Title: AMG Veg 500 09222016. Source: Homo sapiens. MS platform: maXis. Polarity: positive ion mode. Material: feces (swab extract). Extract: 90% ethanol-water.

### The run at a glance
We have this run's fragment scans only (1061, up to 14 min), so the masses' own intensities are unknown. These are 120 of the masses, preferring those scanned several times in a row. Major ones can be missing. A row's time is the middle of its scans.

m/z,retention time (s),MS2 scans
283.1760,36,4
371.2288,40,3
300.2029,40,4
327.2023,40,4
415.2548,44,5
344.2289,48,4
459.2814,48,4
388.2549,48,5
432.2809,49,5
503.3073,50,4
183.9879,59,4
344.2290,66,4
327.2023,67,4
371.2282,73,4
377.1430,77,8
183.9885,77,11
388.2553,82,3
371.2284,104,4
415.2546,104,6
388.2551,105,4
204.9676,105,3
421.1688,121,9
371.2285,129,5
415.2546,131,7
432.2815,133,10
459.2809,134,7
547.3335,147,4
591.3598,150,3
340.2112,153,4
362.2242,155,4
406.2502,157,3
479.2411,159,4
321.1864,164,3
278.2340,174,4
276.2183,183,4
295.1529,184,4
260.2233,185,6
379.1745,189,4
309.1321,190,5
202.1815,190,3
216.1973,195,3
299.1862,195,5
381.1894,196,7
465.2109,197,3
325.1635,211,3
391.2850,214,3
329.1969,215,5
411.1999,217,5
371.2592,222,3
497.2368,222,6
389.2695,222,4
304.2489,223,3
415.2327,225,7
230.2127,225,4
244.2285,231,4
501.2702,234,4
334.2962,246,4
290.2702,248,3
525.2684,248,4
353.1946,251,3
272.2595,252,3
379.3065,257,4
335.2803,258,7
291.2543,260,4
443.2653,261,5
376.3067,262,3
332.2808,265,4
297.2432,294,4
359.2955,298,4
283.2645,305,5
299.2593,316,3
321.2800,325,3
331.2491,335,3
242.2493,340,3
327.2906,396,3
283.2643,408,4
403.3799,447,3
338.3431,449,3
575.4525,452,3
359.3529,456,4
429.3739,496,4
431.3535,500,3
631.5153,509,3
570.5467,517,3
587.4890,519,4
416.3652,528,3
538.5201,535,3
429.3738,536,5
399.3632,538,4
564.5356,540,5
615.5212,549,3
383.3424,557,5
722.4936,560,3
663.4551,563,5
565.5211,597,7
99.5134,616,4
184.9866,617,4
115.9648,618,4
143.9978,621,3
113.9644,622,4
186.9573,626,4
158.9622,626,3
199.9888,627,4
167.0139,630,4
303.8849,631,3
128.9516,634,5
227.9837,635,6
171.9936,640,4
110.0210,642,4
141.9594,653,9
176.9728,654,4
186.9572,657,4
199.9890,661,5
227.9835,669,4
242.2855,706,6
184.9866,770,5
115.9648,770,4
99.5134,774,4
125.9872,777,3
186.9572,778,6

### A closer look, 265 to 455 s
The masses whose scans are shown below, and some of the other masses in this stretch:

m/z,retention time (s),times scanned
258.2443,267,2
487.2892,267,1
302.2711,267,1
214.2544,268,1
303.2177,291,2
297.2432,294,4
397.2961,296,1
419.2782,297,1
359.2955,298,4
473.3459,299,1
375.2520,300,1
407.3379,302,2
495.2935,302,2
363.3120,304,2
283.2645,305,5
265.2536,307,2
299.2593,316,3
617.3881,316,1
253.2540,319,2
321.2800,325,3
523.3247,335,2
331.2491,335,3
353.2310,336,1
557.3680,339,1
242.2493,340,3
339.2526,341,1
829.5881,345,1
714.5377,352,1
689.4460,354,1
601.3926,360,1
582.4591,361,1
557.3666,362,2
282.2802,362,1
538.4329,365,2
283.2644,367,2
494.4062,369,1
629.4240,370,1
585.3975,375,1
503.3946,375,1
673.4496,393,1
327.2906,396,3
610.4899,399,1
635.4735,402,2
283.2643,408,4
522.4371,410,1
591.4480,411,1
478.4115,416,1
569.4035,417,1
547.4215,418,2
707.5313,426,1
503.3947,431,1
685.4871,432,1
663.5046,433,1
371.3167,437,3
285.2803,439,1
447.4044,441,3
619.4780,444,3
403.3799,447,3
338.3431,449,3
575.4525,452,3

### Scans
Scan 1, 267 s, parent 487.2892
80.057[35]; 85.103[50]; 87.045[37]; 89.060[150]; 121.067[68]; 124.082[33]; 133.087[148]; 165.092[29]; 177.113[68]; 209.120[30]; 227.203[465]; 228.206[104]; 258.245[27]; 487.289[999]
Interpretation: Low-mass fragments fit 89.060 C4H9O2+, 87.045 C4H7O2+. Commonly read as 89.060 (polyethylene glycol unit), though other structures fit.

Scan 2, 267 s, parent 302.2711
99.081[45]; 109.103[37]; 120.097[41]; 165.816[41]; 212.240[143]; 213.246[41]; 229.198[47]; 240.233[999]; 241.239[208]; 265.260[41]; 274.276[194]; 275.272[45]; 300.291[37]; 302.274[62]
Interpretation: Ion C17H36NO3+, likely [M+H]+ of C17H35NO3; structure open.
Annotated peaks: m/z 274.276 C16H36NO2+ (CO lost); m/z 240.233 C15H30NO+ (C2H6O2 lost); m/z 99.081 C6H11O+

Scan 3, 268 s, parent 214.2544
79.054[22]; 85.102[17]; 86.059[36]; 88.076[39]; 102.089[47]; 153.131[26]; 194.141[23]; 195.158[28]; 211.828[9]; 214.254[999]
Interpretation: Low-mass fragments fit 85.102 C6H13+.

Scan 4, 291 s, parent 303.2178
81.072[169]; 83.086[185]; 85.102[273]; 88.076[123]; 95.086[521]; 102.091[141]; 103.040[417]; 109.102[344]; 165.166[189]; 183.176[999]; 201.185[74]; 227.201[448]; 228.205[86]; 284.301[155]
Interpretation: Ion C16H31O5+, likely [M+H]+ of C16H30O5; structure open. This scan alone may not settle the call.
Annotated peaks: m/z 227.201 C14H27O2+ (C2H4O3 lost); m/z 201.185 C12H25O2+; m/z 183.176 C12H23O+; m/z 109.102 C8H13+; m/z 103.040 C4H7O3+; m/z 95.086 C7H11+; m/z 85.102 C6H13+; m/z 83.086 C6H11+
Ranked candidates for C16H30O5 [M+H]+: 15% 2-(2-dodecanoyloxyethoxy)acetic acid, CCCCCCCCCCCC(=O)OCCOCC(=O)O; 85% not listed

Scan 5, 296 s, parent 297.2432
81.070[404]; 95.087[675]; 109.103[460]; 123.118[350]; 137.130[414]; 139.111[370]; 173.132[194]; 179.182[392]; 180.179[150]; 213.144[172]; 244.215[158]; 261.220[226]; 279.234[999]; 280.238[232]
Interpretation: Ion formula C18H33O3+; adduct and structure open.

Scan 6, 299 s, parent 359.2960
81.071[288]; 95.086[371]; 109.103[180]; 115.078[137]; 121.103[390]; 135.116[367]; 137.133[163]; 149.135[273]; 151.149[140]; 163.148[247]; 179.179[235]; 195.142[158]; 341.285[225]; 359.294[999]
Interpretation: Best ion formula, uncertain: C24H39O2+.

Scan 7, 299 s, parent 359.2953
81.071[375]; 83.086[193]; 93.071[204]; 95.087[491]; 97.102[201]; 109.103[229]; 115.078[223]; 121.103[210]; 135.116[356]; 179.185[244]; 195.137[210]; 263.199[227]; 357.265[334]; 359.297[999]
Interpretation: Ion formula C24H39O2+; adduct and structure open.

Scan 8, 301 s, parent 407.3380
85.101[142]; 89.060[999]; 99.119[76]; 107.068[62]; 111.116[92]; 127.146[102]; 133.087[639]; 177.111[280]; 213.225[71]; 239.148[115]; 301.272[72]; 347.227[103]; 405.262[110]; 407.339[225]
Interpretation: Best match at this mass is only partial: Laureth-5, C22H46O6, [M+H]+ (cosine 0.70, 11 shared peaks). Formula candidates: C22H47O6+ 0.19. Low-mass fragments fit 133.087 C6H13O3+, 89.060 C4H9O2+, 85.101 C6H13+. Commonly read as 133.087 (polyethylene glycol unit), 89.060 (polyethylene glycol unit), though other structures fit.

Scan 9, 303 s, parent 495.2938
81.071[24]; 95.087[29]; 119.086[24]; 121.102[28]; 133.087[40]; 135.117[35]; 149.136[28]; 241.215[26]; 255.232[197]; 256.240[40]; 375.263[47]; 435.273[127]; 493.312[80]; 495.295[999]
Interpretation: Best ion formula, uncertain: C25H44NaO8+. This scan alone may not settle the call.
Annotated peaks: m/z 495.295 precursor; m/z 435.273 C23H40NaO6+ (C2H4O2 lost); m/z 255.232 C16H31O2+; m/z 135.117 C10H15+; m/z 133.087 C6H13O3+; m/z 121.102 C9H13+; m/z 119.086 C9H11+; m/z 81.071 C6H9+

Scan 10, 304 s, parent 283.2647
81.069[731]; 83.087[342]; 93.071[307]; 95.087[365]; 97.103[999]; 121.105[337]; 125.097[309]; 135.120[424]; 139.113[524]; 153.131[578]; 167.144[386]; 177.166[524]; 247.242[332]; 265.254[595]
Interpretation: Ion formula C18H35O2+; adduct and structure open. This scan alone may not settle the call.
Annotated peaks: m/z 265.254 C18H33O+ (H2O lost); m/z 247.242 C18H31+ (2 H2O lost); m/z 167.144 C11H19O+; m/z 139.113 C9H15O+; m/z 125.097 C8H13O+; m/z 97.103 C7H13+; m/z 95.087 C7H11+; m/z 93.071 C7H9+; m/z 83.087 C6H11+; m/z 81.069 C6H9+

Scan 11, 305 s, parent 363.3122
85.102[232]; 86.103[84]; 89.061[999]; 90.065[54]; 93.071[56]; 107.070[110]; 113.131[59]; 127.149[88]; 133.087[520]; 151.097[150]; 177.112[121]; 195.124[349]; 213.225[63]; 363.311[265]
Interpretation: [M+H]+ of C20H42O5; a weak lead is 3,6,9,12-Tetraoxatetracosan-1-ol, CCCCCCCCCCCCOCCOCCOCCOCCO or something close to it. Likely class: Organooxygen compounds.
Annotated peaks: m/z 363.311 precursor; m/z 195.124 C8H19O5+; m/z 151.097 C6H15O4+; m/z 127.149 C9H19+; m/z 107.070 C4H11O3+; m/z 93.071 C7H9+; m/z 85.102 C6H13+
Ranked candidates for C20H42O5 [M+H]+: 40% 3,6,9,12-Tetraoxatetracosan-1-ol, CCCCCCCCCCCCOCCOCCOCCOCCO; 60% not listed

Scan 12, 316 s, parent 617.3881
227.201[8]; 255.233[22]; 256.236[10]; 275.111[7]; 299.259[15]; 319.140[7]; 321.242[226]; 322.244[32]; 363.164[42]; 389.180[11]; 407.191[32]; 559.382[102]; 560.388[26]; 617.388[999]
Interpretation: Ion C30H58NaO11+, likely [M+Na]+ of C30H58O11; structure open. This scan alone may not settle the call.
Annotated peaks: m/z 617.388 precursor; m/z 559.382 C28H56NaO9+ (C2H2O2 lost); m/z 389.180 C16H30NaO9+; m/z 363.164 C14H28NaO9+; m/z 321.242 C18H34NaO3+; m/z 299.259 C18H35O3+; m/z 255.233 C16H31O2+
Ranked candidates for C30H58O11 [M+Na]+: 14% CCCCCCCCCCCCCC(=O)OCCOCCOCCOCCOCCOCCOCCOCC(=O)O (in silico); 86% not listed

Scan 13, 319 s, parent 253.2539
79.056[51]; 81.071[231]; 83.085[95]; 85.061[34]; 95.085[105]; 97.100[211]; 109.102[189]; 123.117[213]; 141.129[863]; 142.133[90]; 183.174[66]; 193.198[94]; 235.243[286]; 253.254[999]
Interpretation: Best ion formula, uncertain: C17H33O+. This scan alone may not settle the call.

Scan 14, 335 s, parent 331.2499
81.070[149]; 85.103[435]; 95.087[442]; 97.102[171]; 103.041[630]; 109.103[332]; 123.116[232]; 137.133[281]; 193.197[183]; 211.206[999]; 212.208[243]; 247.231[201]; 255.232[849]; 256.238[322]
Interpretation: Best ion formula, uncertain: C18H35O5+. This scan alone may not settle the call.

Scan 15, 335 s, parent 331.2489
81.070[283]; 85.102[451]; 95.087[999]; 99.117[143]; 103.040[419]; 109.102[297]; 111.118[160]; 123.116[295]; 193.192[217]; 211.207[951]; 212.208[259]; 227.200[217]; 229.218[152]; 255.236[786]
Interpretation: Ion C18H35O5+, likely [M+H]+ of C18H34O5; structure open.
Annotated peaks: m/z 229.218 C14H29O2+; m/z 211.207 C14H27O+; m/z 111.118 C8H15+; m/z 109.102 C8H13+; m/z 103.040 C4H7O3+; m/z 99.117 C7H15+; m/z 85.102 C6H13+; m/z 81.070 C6H9+

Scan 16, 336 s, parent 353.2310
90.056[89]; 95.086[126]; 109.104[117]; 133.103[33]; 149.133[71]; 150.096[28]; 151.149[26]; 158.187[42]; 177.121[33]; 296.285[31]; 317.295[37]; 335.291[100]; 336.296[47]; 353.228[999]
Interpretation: Appears at about the same time as scan 15, and the two masses fit one molecule, C18H34O5, as [M+H]+ there and [M+Na]+ here. From this scan alone: Low-mass fragments fit 151.149 C11H19+, 149.133 C11H17+, 95.086 C7H11+, 90.056 C3H8NO2+.

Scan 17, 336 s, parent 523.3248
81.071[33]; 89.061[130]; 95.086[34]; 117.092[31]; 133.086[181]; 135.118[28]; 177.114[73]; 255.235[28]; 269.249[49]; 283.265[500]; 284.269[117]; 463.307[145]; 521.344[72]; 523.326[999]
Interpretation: Neutral losses: C2H4O2 to 463.307. Low-mass fragments fit 135.118 C10H15+, 117.092 C6H13O2+, 95.086 C7H11+, 89.061 C4H9O2+, 81.071 C6H9+. Commonly read as 89.061 (polyethylene glycol unit), though other structures fit.

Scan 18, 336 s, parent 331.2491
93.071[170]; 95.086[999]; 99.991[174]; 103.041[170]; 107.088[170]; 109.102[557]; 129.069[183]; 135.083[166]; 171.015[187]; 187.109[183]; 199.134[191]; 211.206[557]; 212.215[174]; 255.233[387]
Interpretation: Ion C18H35O5+, likely [M+H]+ of C18H34O5; structure open. This scan alone may not settle the call.
Annotated peaks: m/z 255.233 C16H31O2+ (C2H4O3 lost); m/z 211.206 C14H27O+; m/z 199.134 C11H19O3+; m/z 109.102 C8H13+; m/z 103.041 C4H7O3+; m/z 95.086 C7H11+

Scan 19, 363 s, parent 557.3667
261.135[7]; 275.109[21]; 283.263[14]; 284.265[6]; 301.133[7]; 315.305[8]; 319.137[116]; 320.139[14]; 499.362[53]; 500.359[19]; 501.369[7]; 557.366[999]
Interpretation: [M+Na]+ of C28H54O9; probably CCCCCCCCCCCCCCCC(=O)OCCOCCOCCOCCOCCOCC(=O)O or a near isomer. Likely class: Carboxylic acids and derivatives.
Annotated peaks: m/z 557.366 precursor; m/z 499.362 C26H52NaO7+ (C2H2O2 lost); m/z 319.137 C12H24NaO8+; m/z 261.135 C12H21O6+

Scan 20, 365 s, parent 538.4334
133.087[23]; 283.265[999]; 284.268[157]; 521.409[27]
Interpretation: [M+NH4]+ of C28H56O8; probably CCCCCCCCCCCCCCCC(=O)OCCOCCOCCOCCOCCOCCO or a near isomer. Likely class: Fatty Acyls.
Annotated peaks: m/z 283.265 C18H35O2+

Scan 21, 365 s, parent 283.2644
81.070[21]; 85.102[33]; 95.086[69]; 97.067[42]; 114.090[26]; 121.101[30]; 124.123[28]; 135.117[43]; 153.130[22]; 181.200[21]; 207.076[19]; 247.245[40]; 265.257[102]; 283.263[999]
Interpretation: Best ion formula, uncertain: C18H35O2+.

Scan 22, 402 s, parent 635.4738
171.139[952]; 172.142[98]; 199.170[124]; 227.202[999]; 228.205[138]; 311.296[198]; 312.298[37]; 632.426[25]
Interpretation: [M+H]+ of C34H66O10; a weak lead is CCCCCCCCCCCC(=O)OCCOCCOCCOCCOCCOCCOCCOC(=O)CCCCCCC or something close to it.
Annotated peaks: m/z 311.296 C20H39O2+; m/z 227.202 C14H27O2+; m/z 199.170 C12H23O2+; m/z 171.139 C10H19O2+

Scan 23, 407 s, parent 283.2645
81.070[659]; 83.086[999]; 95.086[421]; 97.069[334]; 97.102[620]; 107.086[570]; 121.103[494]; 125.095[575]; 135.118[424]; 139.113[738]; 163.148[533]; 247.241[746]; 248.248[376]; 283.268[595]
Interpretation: Low-mass fragments fit 139.113 C9H15O+, 97.102 C7H13+, 95.086 C7H11+, 83.086 C6H11+, 81.070 C6H9+.

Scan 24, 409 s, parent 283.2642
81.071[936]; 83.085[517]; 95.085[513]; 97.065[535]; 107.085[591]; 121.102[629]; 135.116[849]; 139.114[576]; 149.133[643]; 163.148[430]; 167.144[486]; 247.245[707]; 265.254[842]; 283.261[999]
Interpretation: Neutral losses: H2O to 265.254, 2 H2O to 247.245. Low-mass fragments fit 81.071 C6H9+.

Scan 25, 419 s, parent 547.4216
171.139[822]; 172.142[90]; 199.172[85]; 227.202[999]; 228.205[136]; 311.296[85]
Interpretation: [M+H]+ of C30H58O8; a weak lead is CCCCCCCCCCCC(=O)OCCOCCOCCOCCOCCOC(=O)CCCCCCC or something close to it. Likely class: Glycerolipids.
Annotated peaks: m/z 311.296 C20H39O2+; m/z 227.202 C14H27O2+; m/z 199.172 C12H23O2+; m/z 171.139 C10H19O2+

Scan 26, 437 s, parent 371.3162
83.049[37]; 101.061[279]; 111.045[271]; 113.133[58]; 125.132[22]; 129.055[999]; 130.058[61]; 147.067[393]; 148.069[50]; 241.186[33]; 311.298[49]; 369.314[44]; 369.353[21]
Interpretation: Likely Di(2-ethylhexyl) adipate, CCCCC(CC)COC(=O)CCCCC(=O)OCC(CC)CCCC (C22H42O4, [M+H]+). Likely class: Fatty Acyls.
Annotated peaks: m/z 129.055 C6H9O3+; m/z 113.133 C8H17+ (piece *CC(CC)CCCC); m/z 111.045 C6H7O2+; m/z 101.061 C5H9O2+
Ranked candidates for C22H42O4 [M+H]+: 71% Di(2-ethylhexyl) adipate, CCCCC(CC)COC(=O)CCCCC(=O)OCC(CC)CCCC; 5% bis(2,2,4-trimethylpentyl) hexanedioate, CC(C)CC(C)(C)COC(=O)CCCCC(=O)OCC(C)(C)CC(C)C; 4% Dioctyl adipate, CCCCCCCCOC(=O)CCCCC(=O)OCCCCCCCC; 20% not listed

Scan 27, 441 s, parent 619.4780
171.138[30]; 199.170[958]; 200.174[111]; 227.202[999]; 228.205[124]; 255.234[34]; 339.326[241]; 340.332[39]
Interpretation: Best ion formula, uncertain: C34H67O9+. This ion alone may not settle the call.
Annotated peaks: m/z 339.326 C22H43O2+; m/z 227.202 C14H27O2+; m/z 199.170 C12H23O2+

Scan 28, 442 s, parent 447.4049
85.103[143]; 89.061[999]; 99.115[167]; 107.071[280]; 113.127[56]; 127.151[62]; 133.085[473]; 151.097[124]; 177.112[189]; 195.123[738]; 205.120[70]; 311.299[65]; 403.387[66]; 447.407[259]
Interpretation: Ion C26H55O5+, likely [M+H]+ of C26H54O5; structure open.

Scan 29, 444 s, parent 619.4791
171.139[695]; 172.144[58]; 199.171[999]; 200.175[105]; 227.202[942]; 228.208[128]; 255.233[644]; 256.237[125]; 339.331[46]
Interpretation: [M+H]+ of C34H66O9; probably CCCCCCCCCCCC(=O)OCCOCCOCCOCCOCCOCCOC(=O)CCCCCCCCC or a near isomer.
Annotated peaks: m/z 255.233 C16H31O2+; m/z 227.202 C14H27O2+; m/z 199.171 C12H23O2+; m/z 171.139 C10H19O2+

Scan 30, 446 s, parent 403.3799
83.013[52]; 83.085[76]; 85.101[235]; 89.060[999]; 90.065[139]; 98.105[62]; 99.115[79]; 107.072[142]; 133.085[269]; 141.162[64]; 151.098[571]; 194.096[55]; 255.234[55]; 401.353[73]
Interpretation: Ion C24H51O4+, likely [M+H]+ of C24H50O4; structure open. This scan alone may not settle the call.
Annotated peaks: m/z 151.098 C6H15O4+; m/z 85.101 C6H13+; m/z 83.085 C6H11+
Ranked candidates for C24H50O4 [M+H]+: 31% 2-[2-(2-octadecoxyethoxy)ethoxy]ethanol, CCCCCCCCCCCCCCCCCCOCCOCCOCCO; 69% not listed

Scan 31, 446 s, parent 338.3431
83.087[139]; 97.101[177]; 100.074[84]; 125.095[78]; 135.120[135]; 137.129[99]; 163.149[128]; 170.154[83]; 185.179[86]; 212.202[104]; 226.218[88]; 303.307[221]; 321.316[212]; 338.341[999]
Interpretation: Formula candidates: C22H44NO+ 0.57. The first would be C22H43NO as [M+H]+. Under C22H44NO+: fragment formulas: 321.316 C22H41O+, 303.307 C22H39+, 226.218 C14H28NO+, 212.202 C13H26NO+, 170.154 C10H20NO+, 163.149 C12H19+, 97.101 C7H13+. Neutral losses: H2O + NH3 to 303.307.

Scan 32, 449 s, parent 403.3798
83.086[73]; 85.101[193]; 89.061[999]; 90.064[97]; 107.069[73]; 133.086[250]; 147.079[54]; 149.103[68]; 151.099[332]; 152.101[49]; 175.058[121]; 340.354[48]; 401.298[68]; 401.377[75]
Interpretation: Ion C24H51O4+, likely [M+H]+ of C24H50O4; structure open. This scan alone may not settle the call.
Annotated peaks: m/z 85.101 C6H13+; m/z 83.086 C6H11+
Ranked candidates for C24H50O4 [M+H]+: 31% 2-[2-(2-octadecoxyethoxy)ethoxy]ethanol, CCCCCCCCCCCCCCCCCCOCCOCCOCCO; 69% not listed

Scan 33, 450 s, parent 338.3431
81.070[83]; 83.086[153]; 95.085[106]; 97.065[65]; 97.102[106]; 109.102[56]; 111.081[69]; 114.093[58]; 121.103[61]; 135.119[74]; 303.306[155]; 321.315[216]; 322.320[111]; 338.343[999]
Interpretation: Ion formula C22H44NO+; adduct and structure open. Likely class: Fatty Acyls.
Annotated peaks: m/z 338.343 precursor; m/z 303.306 C22H39+ (H2O + NH3 lost); m/z 111.081 C7H11O+; m/z 109.102 C8H13+; m/z 97.102 C7H13+; m/z 97.065 C6H9O+; m/z 95.085 C7H11+; m/z 83.086 C6H11+; m/z 81.070 C6H9+

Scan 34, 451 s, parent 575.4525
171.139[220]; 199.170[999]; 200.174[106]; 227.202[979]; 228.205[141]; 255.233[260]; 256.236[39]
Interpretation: [M+H]+ of C32H62O8; probably CCCCCCCCCCCC(=O)OCCOCCOCCOCCOCCOC(=O)CCCCCCCCC or a near isomer. Likely class: Glycerolipids.
Annotated peaks: m/z 255.233 C16H31O2+; m/z 227.202 C14H27O2+; m/z 199.170 C12H23O2+; m/z 171.139 C10H19O2+

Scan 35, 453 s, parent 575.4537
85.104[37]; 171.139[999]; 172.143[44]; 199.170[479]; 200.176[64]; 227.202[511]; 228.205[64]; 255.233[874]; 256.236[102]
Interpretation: [M+H]+ of C32H62O8; a weak lead is CCCCCCCCCCCC(=O)OCCOCCOCCOCCOCCOC(=O)CCCCCCCCC or something close to it. Likely class: Glycerolipids.
Annotated peaks: m/z 255.233 C16H31O2+; m/z 227.202 C14H27O2+; m/z 199.170 C12H23O2+; m/z 171.139 C10H19O2+

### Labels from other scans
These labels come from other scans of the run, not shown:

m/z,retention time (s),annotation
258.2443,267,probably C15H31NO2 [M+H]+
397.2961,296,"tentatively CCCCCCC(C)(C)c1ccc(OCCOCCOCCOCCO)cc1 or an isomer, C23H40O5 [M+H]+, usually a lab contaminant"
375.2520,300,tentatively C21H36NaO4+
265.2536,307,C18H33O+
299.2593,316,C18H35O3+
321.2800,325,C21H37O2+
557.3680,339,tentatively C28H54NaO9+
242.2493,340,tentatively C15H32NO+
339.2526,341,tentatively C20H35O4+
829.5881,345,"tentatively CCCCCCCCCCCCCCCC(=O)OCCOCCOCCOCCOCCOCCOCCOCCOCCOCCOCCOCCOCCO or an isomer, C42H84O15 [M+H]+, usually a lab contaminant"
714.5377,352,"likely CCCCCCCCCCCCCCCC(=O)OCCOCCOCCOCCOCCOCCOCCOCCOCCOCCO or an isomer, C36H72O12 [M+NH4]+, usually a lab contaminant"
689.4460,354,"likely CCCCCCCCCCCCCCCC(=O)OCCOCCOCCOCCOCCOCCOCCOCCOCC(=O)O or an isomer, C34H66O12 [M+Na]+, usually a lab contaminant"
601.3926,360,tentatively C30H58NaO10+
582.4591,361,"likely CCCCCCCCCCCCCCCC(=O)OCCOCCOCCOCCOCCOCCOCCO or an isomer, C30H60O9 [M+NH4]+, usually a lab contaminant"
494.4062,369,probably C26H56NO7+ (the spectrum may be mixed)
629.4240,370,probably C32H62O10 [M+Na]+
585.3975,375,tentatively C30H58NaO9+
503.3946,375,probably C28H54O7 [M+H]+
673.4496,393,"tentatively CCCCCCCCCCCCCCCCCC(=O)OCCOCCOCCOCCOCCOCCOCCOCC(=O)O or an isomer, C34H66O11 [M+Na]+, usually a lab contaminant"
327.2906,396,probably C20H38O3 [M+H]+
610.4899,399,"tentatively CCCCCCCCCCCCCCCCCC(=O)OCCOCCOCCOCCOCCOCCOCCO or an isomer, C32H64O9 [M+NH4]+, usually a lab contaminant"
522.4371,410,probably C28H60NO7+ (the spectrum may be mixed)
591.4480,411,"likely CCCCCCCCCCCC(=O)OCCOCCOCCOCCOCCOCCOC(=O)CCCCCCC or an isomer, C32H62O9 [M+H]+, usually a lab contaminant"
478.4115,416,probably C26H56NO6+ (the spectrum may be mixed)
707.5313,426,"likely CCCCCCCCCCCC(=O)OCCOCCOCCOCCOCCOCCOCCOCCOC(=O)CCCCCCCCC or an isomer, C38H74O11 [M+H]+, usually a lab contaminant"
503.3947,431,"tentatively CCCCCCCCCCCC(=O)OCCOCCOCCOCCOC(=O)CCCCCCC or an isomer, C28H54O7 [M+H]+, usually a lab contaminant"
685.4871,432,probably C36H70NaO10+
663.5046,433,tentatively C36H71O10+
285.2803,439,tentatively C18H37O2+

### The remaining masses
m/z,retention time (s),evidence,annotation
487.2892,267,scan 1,unknown
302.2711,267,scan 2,probably C17H35NO3 [M+H]+
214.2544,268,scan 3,unknown
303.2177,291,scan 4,probably C16H30O5 [M+H]+
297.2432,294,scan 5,probably C18H33O3+
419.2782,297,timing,"probably [M+Na]+ of the molecule that gives 397.2961 (tentatively CCCCCCC(C)(C)c1ccc(OCCOCCOCCOCCO)cc1 or an isomer), usually a lab contaminant"
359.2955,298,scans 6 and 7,tentatively C24H39O2+
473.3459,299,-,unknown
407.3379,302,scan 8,unknown
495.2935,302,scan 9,tentatively C25H44NaO8+
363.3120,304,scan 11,"tentatively 3,6,9,12-Tetraoxatetracosan-1-ol or an isomer, C20H42O5 [M+H]+, usually a lab contaminant"
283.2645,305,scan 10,probably C18H35O2+
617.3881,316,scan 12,probably C30H58O11 [M+Na]+
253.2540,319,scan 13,tentatively C17H33O+
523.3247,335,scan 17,unknown
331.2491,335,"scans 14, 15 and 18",probably C18H34O5 [M+H]+
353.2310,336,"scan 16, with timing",probably [M+Na]+ of the molecule that gives 331.2491 (C18H34O5)
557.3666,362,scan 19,"likely CCCCCCCCCCCCCCCC(=O)OCCOCCOCCOCCOCCOCC(=O)O or an isomer, C28H54O9 [M+Na]+, usually a lab contaminant"
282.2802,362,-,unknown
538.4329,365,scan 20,"likely CCCCCCCCCCCCCCCC(=O)OCCOCCOCCOCCOCCOCCO or an isomer, C28H56O8 [M+NH4]+, usually a lab contaminant"
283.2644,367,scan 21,tentatively C18H35O2+
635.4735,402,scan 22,"tentatively CCCCCCCCCCCC(=O)OCCOCCOCCOCCOCCOCCOCCOC(=O)CCCCCCC or an isomer, C34H66O10 [M+H]+, usually a lab contaminant"
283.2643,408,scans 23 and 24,unknown
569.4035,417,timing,"probably [M+Na]+ of the molecule that gives 547.4215 (tentatively CCCCCCCCCCCC(=O)OCCOCCOCCOCCOCCOC(=O)CCCCCCC or an isomer), usually a lab contaminant"
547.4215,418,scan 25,"tentatively CCCCCCCCCCCC(=O)OCCOCCOCCOCCOCCOC(=O)CCCCCCC or an isomer, C30H58O8 [M+H]+, usually a lab contaminant"
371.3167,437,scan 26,"likely Di(2-ethylhexyl) adipate, C22H42O4 [M+H]+, usually a lab contaminant"
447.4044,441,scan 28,probably C26H54O5 [M+H]+
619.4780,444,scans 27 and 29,"likely CCCCCCCCCCCC(=O)OCCOCCOCCOCCOCCOCCOC(=O)CCCCCCCCC or an isomer, C34H66O9 [M+H]+, usually a lab contaminant"
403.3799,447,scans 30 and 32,probably C24H50O4 [M+H]+
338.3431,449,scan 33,C22H44NO+
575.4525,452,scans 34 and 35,"likely CCCCCCCCCCCC(=O)OCCOCCOCCOCCOCCOC(=O)CCCCCCCCC or an isomer, C32H62O8 [M+H]+, usually a lab contaminant"

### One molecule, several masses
- At 296 s, 2 masses probably come from one molecule, tentatively CCCCCCC(C)(C)c1ccc(OCCOCCOCCOCCO)cc1 or an isomer (C23H40O5), usually a lab contaminant: 397.2961 [M+H]+ and 419.2782 [M+Na]+.
- At 335 s, 2 masses probably come from one molecule, C18H34O5: 331.2491 [M+H]+ and 353.2310 [M+Na]+.
- At 418 s, 2 masses probably come from one molecule, tentatively CCCCCCCCCCCC(=O)OCCOCCOCCOCCOCCOC(=O)CCCCCCC or an isomer (C30H58O8), usually a lab contaminant: 547.4215 [M+H]+ and 569.4035 [M+Na]+.